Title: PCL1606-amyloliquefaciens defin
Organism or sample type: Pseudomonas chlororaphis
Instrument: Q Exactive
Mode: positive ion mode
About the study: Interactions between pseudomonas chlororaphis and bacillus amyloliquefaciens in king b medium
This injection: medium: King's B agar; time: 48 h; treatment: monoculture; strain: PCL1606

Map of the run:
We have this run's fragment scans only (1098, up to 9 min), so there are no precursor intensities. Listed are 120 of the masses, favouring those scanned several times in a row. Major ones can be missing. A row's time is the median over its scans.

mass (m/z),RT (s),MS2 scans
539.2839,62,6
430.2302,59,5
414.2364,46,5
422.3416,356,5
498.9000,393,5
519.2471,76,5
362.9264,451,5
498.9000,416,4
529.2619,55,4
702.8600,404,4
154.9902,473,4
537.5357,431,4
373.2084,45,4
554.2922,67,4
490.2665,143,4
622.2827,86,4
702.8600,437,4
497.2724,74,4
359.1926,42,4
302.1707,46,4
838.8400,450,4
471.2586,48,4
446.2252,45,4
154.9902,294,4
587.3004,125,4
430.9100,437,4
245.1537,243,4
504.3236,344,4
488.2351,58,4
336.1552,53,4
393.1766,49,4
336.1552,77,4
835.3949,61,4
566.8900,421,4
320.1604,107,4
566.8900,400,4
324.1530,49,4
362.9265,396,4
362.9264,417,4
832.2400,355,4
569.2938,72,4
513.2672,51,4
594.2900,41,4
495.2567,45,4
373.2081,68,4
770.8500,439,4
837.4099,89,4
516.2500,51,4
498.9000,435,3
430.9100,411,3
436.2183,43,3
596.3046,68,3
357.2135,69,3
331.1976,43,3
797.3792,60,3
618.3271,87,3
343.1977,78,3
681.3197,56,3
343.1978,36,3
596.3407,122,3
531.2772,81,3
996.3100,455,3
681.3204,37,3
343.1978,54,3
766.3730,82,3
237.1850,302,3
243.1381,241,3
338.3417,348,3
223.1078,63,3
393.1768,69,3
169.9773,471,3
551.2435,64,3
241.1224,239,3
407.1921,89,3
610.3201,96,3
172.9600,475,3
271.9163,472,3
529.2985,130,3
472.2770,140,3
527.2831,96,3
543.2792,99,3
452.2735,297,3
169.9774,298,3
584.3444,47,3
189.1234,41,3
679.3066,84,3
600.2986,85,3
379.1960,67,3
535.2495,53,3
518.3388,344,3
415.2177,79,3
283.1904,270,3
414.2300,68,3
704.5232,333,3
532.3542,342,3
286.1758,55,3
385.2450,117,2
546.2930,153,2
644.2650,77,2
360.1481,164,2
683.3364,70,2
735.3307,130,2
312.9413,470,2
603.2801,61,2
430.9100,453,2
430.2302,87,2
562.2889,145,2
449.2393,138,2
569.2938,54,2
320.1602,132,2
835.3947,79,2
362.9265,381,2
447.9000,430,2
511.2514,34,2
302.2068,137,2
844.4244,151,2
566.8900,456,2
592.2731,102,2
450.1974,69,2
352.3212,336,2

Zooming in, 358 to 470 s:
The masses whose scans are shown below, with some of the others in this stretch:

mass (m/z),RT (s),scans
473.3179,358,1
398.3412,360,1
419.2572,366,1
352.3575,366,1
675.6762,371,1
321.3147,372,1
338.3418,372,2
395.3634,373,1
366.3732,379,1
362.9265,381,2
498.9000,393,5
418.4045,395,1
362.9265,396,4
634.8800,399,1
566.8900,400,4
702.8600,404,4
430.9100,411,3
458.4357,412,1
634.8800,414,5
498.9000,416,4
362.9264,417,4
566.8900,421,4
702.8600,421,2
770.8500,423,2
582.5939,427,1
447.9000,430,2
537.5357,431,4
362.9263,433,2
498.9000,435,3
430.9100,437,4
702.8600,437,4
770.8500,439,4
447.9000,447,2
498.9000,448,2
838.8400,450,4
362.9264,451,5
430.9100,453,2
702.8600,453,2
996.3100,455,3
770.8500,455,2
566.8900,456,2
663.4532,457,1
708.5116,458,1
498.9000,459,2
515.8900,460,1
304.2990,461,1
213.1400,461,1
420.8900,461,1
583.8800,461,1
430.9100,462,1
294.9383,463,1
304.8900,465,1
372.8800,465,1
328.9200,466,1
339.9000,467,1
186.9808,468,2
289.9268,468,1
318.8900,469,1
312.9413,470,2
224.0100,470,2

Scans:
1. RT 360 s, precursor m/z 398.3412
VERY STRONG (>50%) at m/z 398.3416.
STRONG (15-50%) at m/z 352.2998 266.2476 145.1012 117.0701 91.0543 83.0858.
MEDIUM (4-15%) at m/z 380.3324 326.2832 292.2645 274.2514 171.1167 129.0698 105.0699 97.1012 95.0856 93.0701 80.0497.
Likely formula C27H43NO ([M+H]+, ion C27H44NO+). Confidence 0.85.
Fragment ions: 80.0497 C5H6N+ | 83.0858 C6H11+ | 91.0543 C7H7+ | 93.0701 C7H9+ | 95.0856 C7H11+ | 97.1012 C7H13+ | 105.0699 C8H9+ | 117.0701 C9H9+ | 129.0698 C10H9+ | 145.1012 C11H13+ | 171.1167 C13H15+ | 266.2476 C17H32NO+ | 292.2645 C19H34NO+ | 326.2832 C23H36N+ (C4H8O lost) | 352.2998 C25H38N+ (C2H6O lost) | 380.3324 C27H42N+ (H2O lost) | 398.3416 precursor

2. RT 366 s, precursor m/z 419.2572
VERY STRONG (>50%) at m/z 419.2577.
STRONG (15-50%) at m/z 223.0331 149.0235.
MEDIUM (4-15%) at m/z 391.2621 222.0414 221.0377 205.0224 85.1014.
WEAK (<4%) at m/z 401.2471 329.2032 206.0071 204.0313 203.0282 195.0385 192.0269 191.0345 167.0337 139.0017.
Precursor loses CO to 391.2621. By mass alone: 85.1014 C6H13+.

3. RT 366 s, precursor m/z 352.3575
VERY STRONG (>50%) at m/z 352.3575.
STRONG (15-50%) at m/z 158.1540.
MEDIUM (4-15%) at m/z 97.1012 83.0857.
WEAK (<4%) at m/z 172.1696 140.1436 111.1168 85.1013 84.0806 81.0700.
Likely formula C23H45NO ([M+H]+, ion C23H46NO+). Confidence 0.71.
Fragment ions: 81.0700 C6H9+ | 83.0857 C6H11+ | 84.0806 C5H10N+ | 97.1012 C7H13+ | 111.1168 C8H15+ | 158.1540 C9H20NO+ | 172.1696 C10H22NO+ | 352.3575 precursor

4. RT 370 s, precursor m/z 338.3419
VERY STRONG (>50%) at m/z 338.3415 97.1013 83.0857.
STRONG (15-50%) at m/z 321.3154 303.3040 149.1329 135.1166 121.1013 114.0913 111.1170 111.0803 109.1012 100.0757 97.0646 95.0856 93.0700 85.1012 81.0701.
Composition C22H44NO+; not identified further. Confidence 1.00. Likely class: Fatty Acyls. Possibly formed in the source.
Fragment ions: 81.0701 C6H9+ | 83.0857 C6H11+ | 85.1012 C6H13+ | 93.0700 C7H9+ | 95.0856 C7H11+ | 97.0646 C6H9O+ | 97.1013 C7H13+ | 100.0757 C5H10NO+ | 109.1012 C8H13+ | 111.0803 C7H11O+ | 111.1170 C8H15+ | 114.0913 C6H12NO+ | 121.1013 C9H13+ | 135.1166 C10H15+ | 149.1329 C11H17+ | 303.3040 C22H39+ (H2O + NH3 lost) | 321.3154 C22H41O+ (NH3 lost) | 338.3415 precursor

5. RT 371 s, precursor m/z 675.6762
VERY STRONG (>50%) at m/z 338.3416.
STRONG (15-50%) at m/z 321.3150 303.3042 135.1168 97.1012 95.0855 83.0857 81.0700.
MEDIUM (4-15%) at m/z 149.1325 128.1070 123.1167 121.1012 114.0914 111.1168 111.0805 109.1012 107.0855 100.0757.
Composition C44H87N2O2+; not identified further. Confidence 0.99. Likely class: Fatty Acyls.
Fragment ions: 81.0700 C6H9+ | 83.0857 C6H11+ | 95.0855 C7H11+ | 97.1012 C7H13+ | 100.0757 C5H10NO+ | 107.0855 C8H11+ | 109.1012 C8H13+ | 111.0805 C7H11O+ | 111.1168 C8H15+ | 114.0914 C6H12NO+ | 121.1012 C9H13+ | 123.1167 C9H15+ | 128.1070 C7H14NO+ | 135.1168 C10H15+ | 149.1325 C11H17+ | 303.3042 C22H39+ | 321.3150 C22H41O+ | 338.3416 C22H44NO+

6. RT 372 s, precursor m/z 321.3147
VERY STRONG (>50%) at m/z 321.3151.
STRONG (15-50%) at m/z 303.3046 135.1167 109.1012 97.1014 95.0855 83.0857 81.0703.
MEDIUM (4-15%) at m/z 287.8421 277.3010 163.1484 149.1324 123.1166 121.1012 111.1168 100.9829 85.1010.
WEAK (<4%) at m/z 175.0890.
Ion formula probably C22H41O+. This ion alone may not settle the call. Confidence 0.87.
Fragment ions: 81.0703 C6H9+ | 83.0857 C6H11+ | 85.1010 C6H13+ | 95.0855 C7H11+ | 97.1014 C7H13+ | 109.1012 C8H13+ | 111.1168 C8H15+ | 121.1012 C9H13+ | 123.1166 C9H15+ | 135.1167 C10H15+ | 149.1324 C11H17+ | 163.1484 C12H19+ | 303.3046 C22H39+ (H2O lost) | 321.3151 precursor

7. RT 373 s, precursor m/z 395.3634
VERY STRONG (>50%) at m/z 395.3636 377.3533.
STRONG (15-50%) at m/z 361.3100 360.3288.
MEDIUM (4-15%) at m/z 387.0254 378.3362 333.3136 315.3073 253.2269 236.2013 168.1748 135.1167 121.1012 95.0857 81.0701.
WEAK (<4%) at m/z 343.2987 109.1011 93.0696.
Composition C24H47N2O2+; not identified further. Confidence 0.99.
Fragment ions: 81.0701 C6H9+ | 93.0696 C7H9+ | 95.0857 C7H11+ | 109.1011 C8H13+ | 121.1012 C9H13+ | 135.1167 C10H15+ | 168.1748 C11H22N+ | 236.2013 C15H26NO+ | 253.2269 C15H29N2O+ | 377.3533 C24H45N2O+ (H2O lost) | 378.3362 C24H44NO2+ (NH3 lost) | 395.3636 precursor

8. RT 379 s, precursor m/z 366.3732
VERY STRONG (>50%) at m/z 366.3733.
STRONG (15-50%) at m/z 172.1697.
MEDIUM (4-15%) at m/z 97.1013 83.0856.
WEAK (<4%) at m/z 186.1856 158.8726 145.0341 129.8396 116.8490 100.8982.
Likely formula C24H47NO ([M+H]+, ion C24H48NO+). Confidence 0.94.
Chance of each structure for C24H47NO [M+H]+: C=CCCCCCCCCCCCCNC(=O)CCCCCCCCC (in silico), p=5% | 3-ethyl-N-tetradec-3-enyloctanamide, CCCCCCCCCCC=CCCNC(=O)CC(CC)CCCCC, p=5% | not listed, p=90%
Fragment ions: 83.0856 C6H11+ | 97.1013 C7H13+ | 172.1697 C10H22NO+ | 186.1856 C11H24NO+ | 366.3733 precursor

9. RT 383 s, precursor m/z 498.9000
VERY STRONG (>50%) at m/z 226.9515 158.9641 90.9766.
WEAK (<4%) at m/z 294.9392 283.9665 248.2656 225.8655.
Likely salt cluster ion. Confidence 0.96.

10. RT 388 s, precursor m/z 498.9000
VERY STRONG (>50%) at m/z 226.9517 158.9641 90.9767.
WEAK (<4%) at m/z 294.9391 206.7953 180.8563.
Likely salt cluster ion. Confidence 0.96.

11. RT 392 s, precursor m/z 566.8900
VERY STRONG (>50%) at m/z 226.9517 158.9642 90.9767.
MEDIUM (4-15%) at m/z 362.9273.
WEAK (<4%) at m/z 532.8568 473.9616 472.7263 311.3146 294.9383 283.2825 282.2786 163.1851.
Likely salt cluster ion. Confidence 0.80.

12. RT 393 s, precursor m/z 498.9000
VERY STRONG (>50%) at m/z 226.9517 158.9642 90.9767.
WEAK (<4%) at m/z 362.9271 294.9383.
Likely salt cluster ion. Confidence 0.96.

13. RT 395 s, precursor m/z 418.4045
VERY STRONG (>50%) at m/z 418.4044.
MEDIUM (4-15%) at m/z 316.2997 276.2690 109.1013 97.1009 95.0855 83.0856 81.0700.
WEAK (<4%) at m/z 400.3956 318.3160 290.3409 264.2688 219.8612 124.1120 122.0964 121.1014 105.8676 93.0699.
Composition C28H52NO+; not identified further. Confidence 0.98.
Fragment ions: 81.0700 C6H9+ | 83.0856 C6H11+ | 93.0699 C7H9+ | 95.0855 C7H11+ | 97.1009 C7H13+ | 109.1013 C8H13+ | 121.1014 C9H13+ | 122.0964 C8H12N+ | 124.1120 C8H14N+ | 264.2688 C18H34N+ | 276.2690 C19H34N+ | 316.2997 C22H38N+ | 318.3160 C22H40N+ | 400.3956 C28H50N+ (H2O lost) | 418.4044 precursor

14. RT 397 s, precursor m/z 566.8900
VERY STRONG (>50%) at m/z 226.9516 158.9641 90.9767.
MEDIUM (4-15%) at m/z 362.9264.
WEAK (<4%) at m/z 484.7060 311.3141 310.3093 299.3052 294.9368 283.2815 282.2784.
Likely salt cluster ion. Confidence 0.80.

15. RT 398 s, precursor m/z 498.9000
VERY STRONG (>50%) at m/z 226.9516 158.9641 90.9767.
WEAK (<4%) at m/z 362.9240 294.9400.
Likely salt cluster ion. Confidence 0.96.

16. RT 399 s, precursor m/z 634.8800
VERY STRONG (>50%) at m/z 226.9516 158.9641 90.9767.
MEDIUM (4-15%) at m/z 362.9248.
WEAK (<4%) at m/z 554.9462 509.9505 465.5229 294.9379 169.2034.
Likely salt cluster ion. Confidence 0.80.

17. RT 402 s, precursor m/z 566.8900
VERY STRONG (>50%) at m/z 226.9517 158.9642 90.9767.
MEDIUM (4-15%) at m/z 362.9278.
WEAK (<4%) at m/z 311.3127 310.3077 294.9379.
Likely salt cluster ion. Confidence 0.80.

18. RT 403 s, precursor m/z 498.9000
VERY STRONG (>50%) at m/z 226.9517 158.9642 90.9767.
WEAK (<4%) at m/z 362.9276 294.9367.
Likely salt cluster ion. Confidence 0.96.

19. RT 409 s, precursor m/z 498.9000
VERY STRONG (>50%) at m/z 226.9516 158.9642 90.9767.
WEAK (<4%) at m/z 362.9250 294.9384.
Likely salt cluster ion. Confidence 0.96.

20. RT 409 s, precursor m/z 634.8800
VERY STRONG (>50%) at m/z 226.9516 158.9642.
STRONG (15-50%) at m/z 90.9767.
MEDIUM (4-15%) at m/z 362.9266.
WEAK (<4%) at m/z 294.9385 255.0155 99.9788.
Likely salt cluster ion. Confidence 0.80.

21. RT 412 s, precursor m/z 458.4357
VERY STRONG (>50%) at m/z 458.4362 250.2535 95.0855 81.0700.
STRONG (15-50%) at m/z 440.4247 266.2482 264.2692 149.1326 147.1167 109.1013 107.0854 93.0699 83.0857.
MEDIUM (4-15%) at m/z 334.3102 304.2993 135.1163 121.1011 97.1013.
Composition C31H56NO+; not identified further. Confidence 0.98.
Fragment ions: 81.0700 C6H9+ | 83.0857 C6H11+ | 93.0699 C7H9+ | 95.0855 C7H11+ | 97.1013 C7H13+ | 107.0854 C8H11+ | 109.1013 C8H13+ | 121.1011 C9H13+ | 135.1163 C10H15+ | 147.1167 C11H15+ | 149.1326 C11H17+ | 250.2535 C17H32N+ | 264.2692 C18H34N+ | 266.2482 C17H32NO+ | 304.2993 C21H38N+ | 334.3102 C22H40NO+ | 440.4247 C31H54N+ (H2O lost) | 458.4362 precursor

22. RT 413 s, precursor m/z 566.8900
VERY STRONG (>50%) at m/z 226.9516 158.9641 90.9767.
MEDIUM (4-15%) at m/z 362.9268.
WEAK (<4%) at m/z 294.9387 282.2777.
Likely salt cluster ion. Confidence 0.80.

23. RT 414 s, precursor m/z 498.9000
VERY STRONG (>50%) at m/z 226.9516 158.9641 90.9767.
Likely salt cluster ion. Confidence 0.96.

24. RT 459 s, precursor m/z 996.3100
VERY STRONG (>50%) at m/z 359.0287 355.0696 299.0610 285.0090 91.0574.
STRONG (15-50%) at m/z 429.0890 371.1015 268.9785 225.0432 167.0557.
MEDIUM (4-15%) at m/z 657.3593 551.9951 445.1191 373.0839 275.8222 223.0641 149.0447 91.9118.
Likely siloxane background ion. Confidence 0.95.

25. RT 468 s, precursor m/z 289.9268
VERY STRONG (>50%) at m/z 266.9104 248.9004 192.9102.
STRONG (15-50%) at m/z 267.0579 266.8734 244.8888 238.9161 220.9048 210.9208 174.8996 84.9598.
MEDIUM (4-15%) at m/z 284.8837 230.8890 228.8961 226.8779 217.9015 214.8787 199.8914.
Likely inorganic or metal-containing ion. Confidence 0.80.

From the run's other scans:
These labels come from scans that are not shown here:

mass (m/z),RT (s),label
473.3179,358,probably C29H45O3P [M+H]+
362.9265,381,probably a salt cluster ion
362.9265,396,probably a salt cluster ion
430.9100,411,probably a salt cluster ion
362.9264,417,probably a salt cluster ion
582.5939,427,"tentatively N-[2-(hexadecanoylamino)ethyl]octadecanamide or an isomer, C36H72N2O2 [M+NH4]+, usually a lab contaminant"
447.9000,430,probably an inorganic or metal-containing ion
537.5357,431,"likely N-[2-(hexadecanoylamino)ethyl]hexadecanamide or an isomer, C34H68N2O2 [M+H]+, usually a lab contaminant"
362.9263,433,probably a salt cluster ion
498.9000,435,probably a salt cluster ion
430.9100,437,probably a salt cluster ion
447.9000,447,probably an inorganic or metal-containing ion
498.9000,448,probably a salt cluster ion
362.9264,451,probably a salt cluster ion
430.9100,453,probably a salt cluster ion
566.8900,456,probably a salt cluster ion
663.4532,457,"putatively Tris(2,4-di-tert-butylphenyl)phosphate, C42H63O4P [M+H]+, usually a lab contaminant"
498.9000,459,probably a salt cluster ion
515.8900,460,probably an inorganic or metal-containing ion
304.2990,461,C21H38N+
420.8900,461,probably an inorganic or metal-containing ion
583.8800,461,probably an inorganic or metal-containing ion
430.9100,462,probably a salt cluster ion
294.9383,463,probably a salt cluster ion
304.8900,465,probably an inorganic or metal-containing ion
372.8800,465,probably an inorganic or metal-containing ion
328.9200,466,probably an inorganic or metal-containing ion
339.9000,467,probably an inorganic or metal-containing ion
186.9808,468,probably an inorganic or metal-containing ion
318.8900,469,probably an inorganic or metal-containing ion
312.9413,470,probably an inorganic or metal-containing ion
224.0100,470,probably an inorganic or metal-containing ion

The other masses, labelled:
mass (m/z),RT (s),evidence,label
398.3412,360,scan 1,probably C27H43NO [M+H]+
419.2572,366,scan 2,no label
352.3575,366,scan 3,probably C23H45NO [M+H]+
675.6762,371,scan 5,C44H87N2O2+
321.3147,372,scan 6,tentatively C22H41O+
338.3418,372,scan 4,C22H44NO+
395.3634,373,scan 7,C24H47N2O2+
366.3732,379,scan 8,probably C24H47NO [M+H]+
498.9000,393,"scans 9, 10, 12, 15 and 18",probably a salt cluster ion
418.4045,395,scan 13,C28H52NO+
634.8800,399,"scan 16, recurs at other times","probably a salt cluster ion (perhaps background, or a peak's tail)"
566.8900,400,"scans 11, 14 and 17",probably a salt cluster ion
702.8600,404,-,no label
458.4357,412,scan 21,C31H56NO+
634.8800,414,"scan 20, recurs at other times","probably a salt cluster ion (perhaps background, or a peak's tail)"
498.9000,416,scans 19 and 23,probably a salt cluster ion
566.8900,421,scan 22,probably a salt cluster ion
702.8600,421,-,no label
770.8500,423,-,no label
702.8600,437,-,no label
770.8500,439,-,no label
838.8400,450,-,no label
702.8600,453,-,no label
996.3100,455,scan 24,probably a siloxane background ion
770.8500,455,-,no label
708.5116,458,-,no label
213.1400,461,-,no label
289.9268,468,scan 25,probably an inorganic or metal-containing ion